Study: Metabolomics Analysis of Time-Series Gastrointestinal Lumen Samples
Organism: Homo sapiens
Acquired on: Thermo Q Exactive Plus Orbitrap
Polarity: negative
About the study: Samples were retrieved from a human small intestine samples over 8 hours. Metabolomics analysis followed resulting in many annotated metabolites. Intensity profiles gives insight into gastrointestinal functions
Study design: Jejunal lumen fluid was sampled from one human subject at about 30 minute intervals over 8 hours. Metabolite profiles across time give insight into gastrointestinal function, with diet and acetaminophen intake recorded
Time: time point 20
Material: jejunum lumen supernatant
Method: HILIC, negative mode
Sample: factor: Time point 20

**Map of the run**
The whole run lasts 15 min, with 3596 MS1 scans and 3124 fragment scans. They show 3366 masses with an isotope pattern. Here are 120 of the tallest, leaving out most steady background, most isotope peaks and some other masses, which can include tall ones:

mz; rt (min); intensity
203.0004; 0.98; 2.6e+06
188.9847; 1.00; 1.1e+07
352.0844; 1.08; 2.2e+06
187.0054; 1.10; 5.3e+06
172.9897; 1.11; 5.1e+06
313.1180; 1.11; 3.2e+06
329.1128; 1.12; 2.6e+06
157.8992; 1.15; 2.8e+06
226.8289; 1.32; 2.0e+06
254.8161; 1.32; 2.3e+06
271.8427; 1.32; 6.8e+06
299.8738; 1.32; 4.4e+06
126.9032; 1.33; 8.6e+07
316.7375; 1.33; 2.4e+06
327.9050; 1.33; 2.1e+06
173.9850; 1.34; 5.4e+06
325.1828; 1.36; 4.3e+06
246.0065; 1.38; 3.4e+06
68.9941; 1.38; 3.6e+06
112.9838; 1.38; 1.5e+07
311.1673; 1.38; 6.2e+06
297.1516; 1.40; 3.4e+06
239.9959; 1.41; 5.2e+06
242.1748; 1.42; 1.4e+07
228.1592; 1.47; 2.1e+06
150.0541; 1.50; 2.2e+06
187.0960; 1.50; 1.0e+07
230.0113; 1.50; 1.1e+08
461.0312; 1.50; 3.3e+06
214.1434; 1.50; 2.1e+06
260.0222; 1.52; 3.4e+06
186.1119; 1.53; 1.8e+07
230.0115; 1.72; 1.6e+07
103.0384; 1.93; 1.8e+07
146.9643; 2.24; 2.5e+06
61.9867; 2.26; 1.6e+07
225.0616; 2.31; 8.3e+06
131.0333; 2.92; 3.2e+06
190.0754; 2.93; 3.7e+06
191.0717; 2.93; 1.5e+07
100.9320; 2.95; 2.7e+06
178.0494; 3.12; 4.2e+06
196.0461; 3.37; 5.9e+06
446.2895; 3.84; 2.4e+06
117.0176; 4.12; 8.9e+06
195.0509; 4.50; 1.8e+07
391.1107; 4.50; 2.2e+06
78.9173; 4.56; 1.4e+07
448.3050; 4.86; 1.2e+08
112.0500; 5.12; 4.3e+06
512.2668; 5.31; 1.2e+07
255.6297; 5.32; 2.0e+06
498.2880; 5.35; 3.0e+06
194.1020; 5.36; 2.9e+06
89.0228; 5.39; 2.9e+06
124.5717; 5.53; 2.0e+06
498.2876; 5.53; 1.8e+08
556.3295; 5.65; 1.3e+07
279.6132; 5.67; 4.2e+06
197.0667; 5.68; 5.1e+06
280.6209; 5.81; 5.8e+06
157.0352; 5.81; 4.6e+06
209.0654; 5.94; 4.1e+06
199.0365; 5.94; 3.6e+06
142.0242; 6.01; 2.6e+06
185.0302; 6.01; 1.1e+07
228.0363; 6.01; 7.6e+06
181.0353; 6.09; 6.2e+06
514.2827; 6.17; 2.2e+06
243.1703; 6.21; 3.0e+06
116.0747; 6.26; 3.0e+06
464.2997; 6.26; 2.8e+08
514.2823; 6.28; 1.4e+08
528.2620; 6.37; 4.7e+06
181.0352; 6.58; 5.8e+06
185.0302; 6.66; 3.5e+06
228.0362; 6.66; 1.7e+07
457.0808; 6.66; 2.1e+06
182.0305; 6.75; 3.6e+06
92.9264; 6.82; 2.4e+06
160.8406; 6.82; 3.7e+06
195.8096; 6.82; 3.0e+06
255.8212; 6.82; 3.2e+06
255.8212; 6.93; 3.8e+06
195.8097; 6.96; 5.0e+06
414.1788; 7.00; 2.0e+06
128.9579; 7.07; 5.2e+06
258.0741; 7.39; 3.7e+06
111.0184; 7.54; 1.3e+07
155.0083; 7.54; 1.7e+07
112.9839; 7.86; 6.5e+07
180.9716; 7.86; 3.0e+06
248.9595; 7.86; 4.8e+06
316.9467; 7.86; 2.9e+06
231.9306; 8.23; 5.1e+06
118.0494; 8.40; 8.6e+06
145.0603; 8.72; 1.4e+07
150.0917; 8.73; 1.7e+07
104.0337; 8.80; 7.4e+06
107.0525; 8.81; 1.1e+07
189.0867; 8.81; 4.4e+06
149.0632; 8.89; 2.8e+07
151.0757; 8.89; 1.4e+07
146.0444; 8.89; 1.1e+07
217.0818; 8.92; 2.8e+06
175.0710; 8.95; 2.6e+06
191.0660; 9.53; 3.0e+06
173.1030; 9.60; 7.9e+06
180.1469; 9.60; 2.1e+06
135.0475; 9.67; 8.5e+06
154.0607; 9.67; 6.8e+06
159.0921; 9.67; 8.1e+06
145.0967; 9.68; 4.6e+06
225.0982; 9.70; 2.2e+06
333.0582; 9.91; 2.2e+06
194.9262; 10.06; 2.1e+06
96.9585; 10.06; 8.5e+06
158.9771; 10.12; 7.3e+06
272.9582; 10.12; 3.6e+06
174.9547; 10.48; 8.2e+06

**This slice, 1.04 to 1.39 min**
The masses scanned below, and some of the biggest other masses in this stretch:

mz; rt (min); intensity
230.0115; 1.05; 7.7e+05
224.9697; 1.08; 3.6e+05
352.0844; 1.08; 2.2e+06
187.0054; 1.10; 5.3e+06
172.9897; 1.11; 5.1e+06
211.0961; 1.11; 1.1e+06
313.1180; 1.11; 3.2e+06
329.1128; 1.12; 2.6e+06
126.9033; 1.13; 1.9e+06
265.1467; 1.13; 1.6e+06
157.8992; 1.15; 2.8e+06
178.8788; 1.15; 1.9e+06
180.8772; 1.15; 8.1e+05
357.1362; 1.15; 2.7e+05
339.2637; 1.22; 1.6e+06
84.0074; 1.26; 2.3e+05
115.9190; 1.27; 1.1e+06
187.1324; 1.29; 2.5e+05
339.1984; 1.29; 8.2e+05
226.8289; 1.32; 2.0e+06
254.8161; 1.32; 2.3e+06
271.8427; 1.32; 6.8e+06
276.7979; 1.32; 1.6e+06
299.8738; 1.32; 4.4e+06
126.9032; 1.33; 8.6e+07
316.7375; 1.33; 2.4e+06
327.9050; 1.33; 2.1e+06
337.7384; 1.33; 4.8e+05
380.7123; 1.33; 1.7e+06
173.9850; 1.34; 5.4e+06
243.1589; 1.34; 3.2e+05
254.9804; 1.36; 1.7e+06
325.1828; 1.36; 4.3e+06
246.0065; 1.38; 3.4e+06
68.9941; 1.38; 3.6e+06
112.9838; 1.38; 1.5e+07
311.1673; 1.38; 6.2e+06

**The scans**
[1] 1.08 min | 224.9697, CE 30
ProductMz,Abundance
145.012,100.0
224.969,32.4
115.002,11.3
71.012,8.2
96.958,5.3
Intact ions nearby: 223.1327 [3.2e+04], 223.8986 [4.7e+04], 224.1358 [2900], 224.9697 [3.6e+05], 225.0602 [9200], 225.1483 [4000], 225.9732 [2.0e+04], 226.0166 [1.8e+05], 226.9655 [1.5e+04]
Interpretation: Ion C5H5O8S-, likely [M-H]- of C5H6O8S; structure open.
Peaks:
  224.969 precursor
  145.012 C5H5O5- (SO3 lost)
  115.002 C4H3O4-
  96.958 HO4S-
  71.012 C3H3O2-
Candidates for C5H6O8S [M-H]-, with the chance of each:
  O=C1OC(CO)C(O)=C1OS(=O)(=O)O (in silico): 0.11
  O=C1OC(CO)C(OS(=O)(=O)O)=C1O (in silico): 0.06
  not listed: 0.83

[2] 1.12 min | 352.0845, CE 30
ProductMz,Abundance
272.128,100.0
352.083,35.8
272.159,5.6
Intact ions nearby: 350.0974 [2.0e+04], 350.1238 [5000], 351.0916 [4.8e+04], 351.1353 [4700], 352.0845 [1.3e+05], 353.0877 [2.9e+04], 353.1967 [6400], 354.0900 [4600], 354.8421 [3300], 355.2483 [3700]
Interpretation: Ion C16H18NO6S-, likely [M-H]- of C16H19NO6S; structure open. This scan alone may not settle the call.
Peaks:
  352.083 precursor
  272.128 C16H18NO3- (SO3 lost)

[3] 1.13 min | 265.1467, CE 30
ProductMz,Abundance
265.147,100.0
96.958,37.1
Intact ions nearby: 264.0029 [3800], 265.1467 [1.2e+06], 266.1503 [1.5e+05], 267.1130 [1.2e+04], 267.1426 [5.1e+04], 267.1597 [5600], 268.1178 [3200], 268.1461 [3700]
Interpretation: Tentatively Dodecyl sulfate, CCCCCCCCCCCCOS(=O)(=O)O or a related isomer (C12H26O4S, [M-H]-). This scan alone may not settle the call.
Peaks:
  265.147 precursor
  96.958 HO4S-

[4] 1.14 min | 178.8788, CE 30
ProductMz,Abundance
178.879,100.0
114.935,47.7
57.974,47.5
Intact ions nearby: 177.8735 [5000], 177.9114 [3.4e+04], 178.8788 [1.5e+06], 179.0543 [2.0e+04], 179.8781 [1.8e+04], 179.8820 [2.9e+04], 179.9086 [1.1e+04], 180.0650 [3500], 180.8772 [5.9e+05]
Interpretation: Reads as inorganic or metal-containing ion. This scan alone may not settle the call.

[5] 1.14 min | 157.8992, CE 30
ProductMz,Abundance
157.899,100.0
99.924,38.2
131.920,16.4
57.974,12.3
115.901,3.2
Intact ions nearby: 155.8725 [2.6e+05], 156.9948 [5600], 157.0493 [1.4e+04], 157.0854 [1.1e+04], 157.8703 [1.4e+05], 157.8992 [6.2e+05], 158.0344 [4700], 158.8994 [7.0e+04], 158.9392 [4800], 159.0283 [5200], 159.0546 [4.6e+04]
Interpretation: Reads as inorganic or metal-containing ion.

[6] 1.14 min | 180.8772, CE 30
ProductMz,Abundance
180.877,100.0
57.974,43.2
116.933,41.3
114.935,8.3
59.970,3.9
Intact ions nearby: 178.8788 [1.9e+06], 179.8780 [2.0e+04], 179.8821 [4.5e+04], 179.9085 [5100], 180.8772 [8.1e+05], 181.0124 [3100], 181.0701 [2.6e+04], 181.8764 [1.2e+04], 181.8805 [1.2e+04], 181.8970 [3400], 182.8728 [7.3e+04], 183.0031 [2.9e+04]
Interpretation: Reads as inorganic or metal-containing ion.

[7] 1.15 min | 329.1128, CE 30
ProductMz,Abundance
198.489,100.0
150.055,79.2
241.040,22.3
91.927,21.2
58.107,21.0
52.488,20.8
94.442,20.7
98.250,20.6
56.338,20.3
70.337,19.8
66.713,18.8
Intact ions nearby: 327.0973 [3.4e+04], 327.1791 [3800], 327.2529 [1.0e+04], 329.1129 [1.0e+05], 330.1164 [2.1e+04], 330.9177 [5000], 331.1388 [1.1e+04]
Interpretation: Tentative composition C17H17N2O5-. This scan alone may not settle the call. Much of the strong signal is not assigned to this ion.

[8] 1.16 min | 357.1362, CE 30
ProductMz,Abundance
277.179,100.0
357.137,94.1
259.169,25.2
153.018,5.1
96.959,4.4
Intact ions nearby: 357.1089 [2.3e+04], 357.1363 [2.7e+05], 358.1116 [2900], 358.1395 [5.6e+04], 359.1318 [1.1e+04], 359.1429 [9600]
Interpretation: Ion C17H25O6S-, likely [M-H]- of C17H26O6S; structure open.
Peaks:
  357.137 precursor
  277.179 C17H25O3- (SO3 lost)
  259.169 C17H23O2- (H2O4S lost)
  153.018 C7H5O4-
  96.959 HO4S-

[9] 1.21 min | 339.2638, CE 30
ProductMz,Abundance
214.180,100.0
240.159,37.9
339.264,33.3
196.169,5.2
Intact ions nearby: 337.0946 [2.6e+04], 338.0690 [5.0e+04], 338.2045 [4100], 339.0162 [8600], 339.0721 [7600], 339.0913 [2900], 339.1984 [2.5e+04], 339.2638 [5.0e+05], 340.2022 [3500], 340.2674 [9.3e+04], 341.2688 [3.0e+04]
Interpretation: [M-H]- of C19H36N2O3; probably CUDA (internal standard), O=C(O)CCCCCCCCCCCNC(=O)NC1CCCCC1 or a near isomer.
Peaks:
  339.264 precursor
  240.159 C13H22NO3- (C6H13N lost)
  214.180 C12H24NO2-
  196.169 C12H22NO-
Candidates for C19H36N2O3 [M-H]-, with the chance of each:
  CUDA (internal standard), O=C(O)CCCCCCCCCCCNC(=O)NC1CCCCC1: 0.38
  not listed: 0.62

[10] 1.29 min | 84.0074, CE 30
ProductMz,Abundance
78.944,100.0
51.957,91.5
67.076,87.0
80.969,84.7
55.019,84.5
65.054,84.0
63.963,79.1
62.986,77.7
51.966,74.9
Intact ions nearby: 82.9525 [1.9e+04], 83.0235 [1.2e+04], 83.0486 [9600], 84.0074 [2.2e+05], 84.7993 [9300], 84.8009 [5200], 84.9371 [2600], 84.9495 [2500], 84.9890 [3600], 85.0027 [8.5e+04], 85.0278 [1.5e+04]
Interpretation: Reads as inorganic or metal-containing ion.

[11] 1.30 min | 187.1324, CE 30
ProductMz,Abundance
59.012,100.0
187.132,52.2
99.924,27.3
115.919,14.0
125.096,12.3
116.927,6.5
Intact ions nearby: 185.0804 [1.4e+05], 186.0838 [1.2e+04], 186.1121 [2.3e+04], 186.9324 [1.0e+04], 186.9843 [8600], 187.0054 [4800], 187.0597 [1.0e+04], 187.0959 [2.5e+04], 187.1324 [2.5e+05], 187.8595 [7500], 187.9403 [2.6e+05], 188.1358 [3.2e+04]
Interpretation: Ion C10H19O3-, likely [M-H]- of C10H20O3; structure open.
Peaks:
  187.132 precursor
  125.096 C8H13O- (C2H6O2 lost)
  59.012 C2H3O2-
Candidates for C10H20O3 [M-H]-, with the chance of each:
  3-Hydroxydecanoic acid, CCCCCCCC(O)CC(=O)O: 0.26
  not listed: 0.74

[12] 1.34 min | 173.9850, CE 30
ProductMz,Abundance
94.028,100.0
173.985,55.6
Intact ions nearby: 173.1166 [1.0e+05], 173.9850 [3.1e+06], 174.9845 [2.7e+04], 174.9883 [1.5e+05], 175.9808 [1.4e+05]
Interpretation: Ion C5H4NO4S-, likely [M-H]- of C5H5NO4S; structure open. This scan alone may not settle the call.
Peaks:
  173.985 precursor
  94.028 C5H4NO- (SO3 lost)

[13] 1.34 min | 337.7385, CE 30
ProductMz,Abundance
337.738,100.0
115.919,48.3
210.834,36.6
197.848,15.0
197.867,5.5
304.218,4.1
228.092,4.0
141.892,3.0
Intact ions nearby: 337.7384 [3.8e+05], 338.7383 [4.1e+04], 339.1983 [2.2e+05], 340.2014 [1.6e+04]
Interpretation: Reads as inorganic or metal-containing ion.

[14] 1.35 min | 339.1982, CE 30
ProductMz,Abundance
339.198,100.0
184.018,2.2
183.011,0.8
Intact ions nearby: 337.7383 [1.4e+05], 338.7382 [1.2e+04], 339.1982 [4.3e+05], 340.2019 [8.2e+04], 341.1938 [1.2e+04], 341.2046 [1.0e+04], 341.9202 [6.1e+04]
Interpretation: Ion C19H31O3S-, likely [M-H]- of C19H32O3S; structure open.
Peaks:
  339.198 precursor
  183.011 C8H7O3S-

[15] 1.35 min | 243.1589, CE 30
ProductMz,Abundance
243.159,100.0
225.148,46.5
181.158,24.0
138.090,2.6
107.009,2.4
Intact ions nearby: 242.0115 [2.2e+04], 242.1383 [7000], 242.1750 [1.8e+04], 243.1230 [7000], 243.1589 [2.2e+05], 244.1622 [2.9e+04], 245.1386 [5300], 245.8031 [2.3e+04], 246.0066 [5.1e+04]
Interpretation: Tentatively Brassylic acid, O=C(O)CCCCCCCCCCCC(=O)O or a related isomer (C13H24O4, [M-H]-). Likely class: Fatty Acyls.
Peaks:
  243.159 precursor
  225.148 C13H21O3- (H2O lost)
  181.158 C12H21O- (CH2O3 lost)
Candidates for C13H24O4 [M-H]-, with the chance of each:
  Brassylic acid, O=C(O)CCCCCCCCCCCC(=O)O: 0.48
  not listed: 0.52

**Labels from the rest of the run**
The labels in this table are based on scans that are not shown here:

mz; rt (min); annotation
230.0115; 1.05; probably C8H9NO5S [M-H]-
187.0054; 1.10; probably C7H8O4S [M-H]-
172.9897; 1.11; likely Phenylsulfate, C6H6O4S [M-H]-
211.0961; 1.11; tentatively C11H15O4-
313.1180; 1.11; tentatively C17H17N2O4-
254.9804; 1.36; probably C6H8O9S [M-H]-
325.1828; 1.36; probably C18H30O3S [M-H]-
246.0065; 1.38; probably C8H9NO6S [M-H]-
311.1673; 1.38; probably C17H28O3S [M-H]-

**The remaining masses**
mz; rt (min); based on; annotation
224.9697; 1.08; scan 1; probably C5H6O8S [M-H]-
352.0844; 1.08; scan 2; probably C16H19NO6S [M-H]-
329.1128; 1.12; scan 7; tentatively C17H17N2O5- (the spectrum may be mixed)
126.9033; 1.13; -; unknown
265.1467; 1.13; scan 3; tentatively Dodecyl sulfate or an isomer, C12H26O4S [M-H]-, usually a lab contaminant
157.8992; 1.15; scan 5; probably an inorganic or metal-containing ion
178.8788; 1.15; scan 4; probably an inorganic or metal-containing ion
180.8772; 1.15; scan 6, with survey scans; probably an isotope peak of 178.8788
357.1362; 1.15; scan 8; probably C17H26O6S [M-H]-
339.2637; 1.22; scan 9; likely CUDA (internal standard) or an isomer, C19H36N2O3 [M-H]-, often an added standard
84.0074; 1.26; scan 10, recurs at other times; probably an inorganic or metal-containing ion (perhaps background, or a peak's tail)
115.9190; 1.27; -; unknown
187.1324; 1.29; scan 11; probably C10H20O3 [M-H]-
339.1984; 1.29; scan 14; probably C19H32O3S [M-H]-
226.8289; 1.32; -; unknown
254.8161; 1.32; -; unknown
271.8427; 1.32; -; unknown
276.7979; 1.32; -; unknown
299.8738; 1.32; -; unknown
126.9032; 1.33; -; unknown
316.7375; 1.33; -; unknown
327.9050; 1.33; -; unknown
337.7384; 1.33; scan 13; probably an inorganic or metal-containing ion
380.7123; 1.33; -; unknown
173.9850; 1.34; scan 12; probably C5H5NO4S [M-H]-
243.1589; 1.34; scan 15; tentatively Brassylic acid or an isomer, C13H24O4 [M-H]-, usually a lab contaminant
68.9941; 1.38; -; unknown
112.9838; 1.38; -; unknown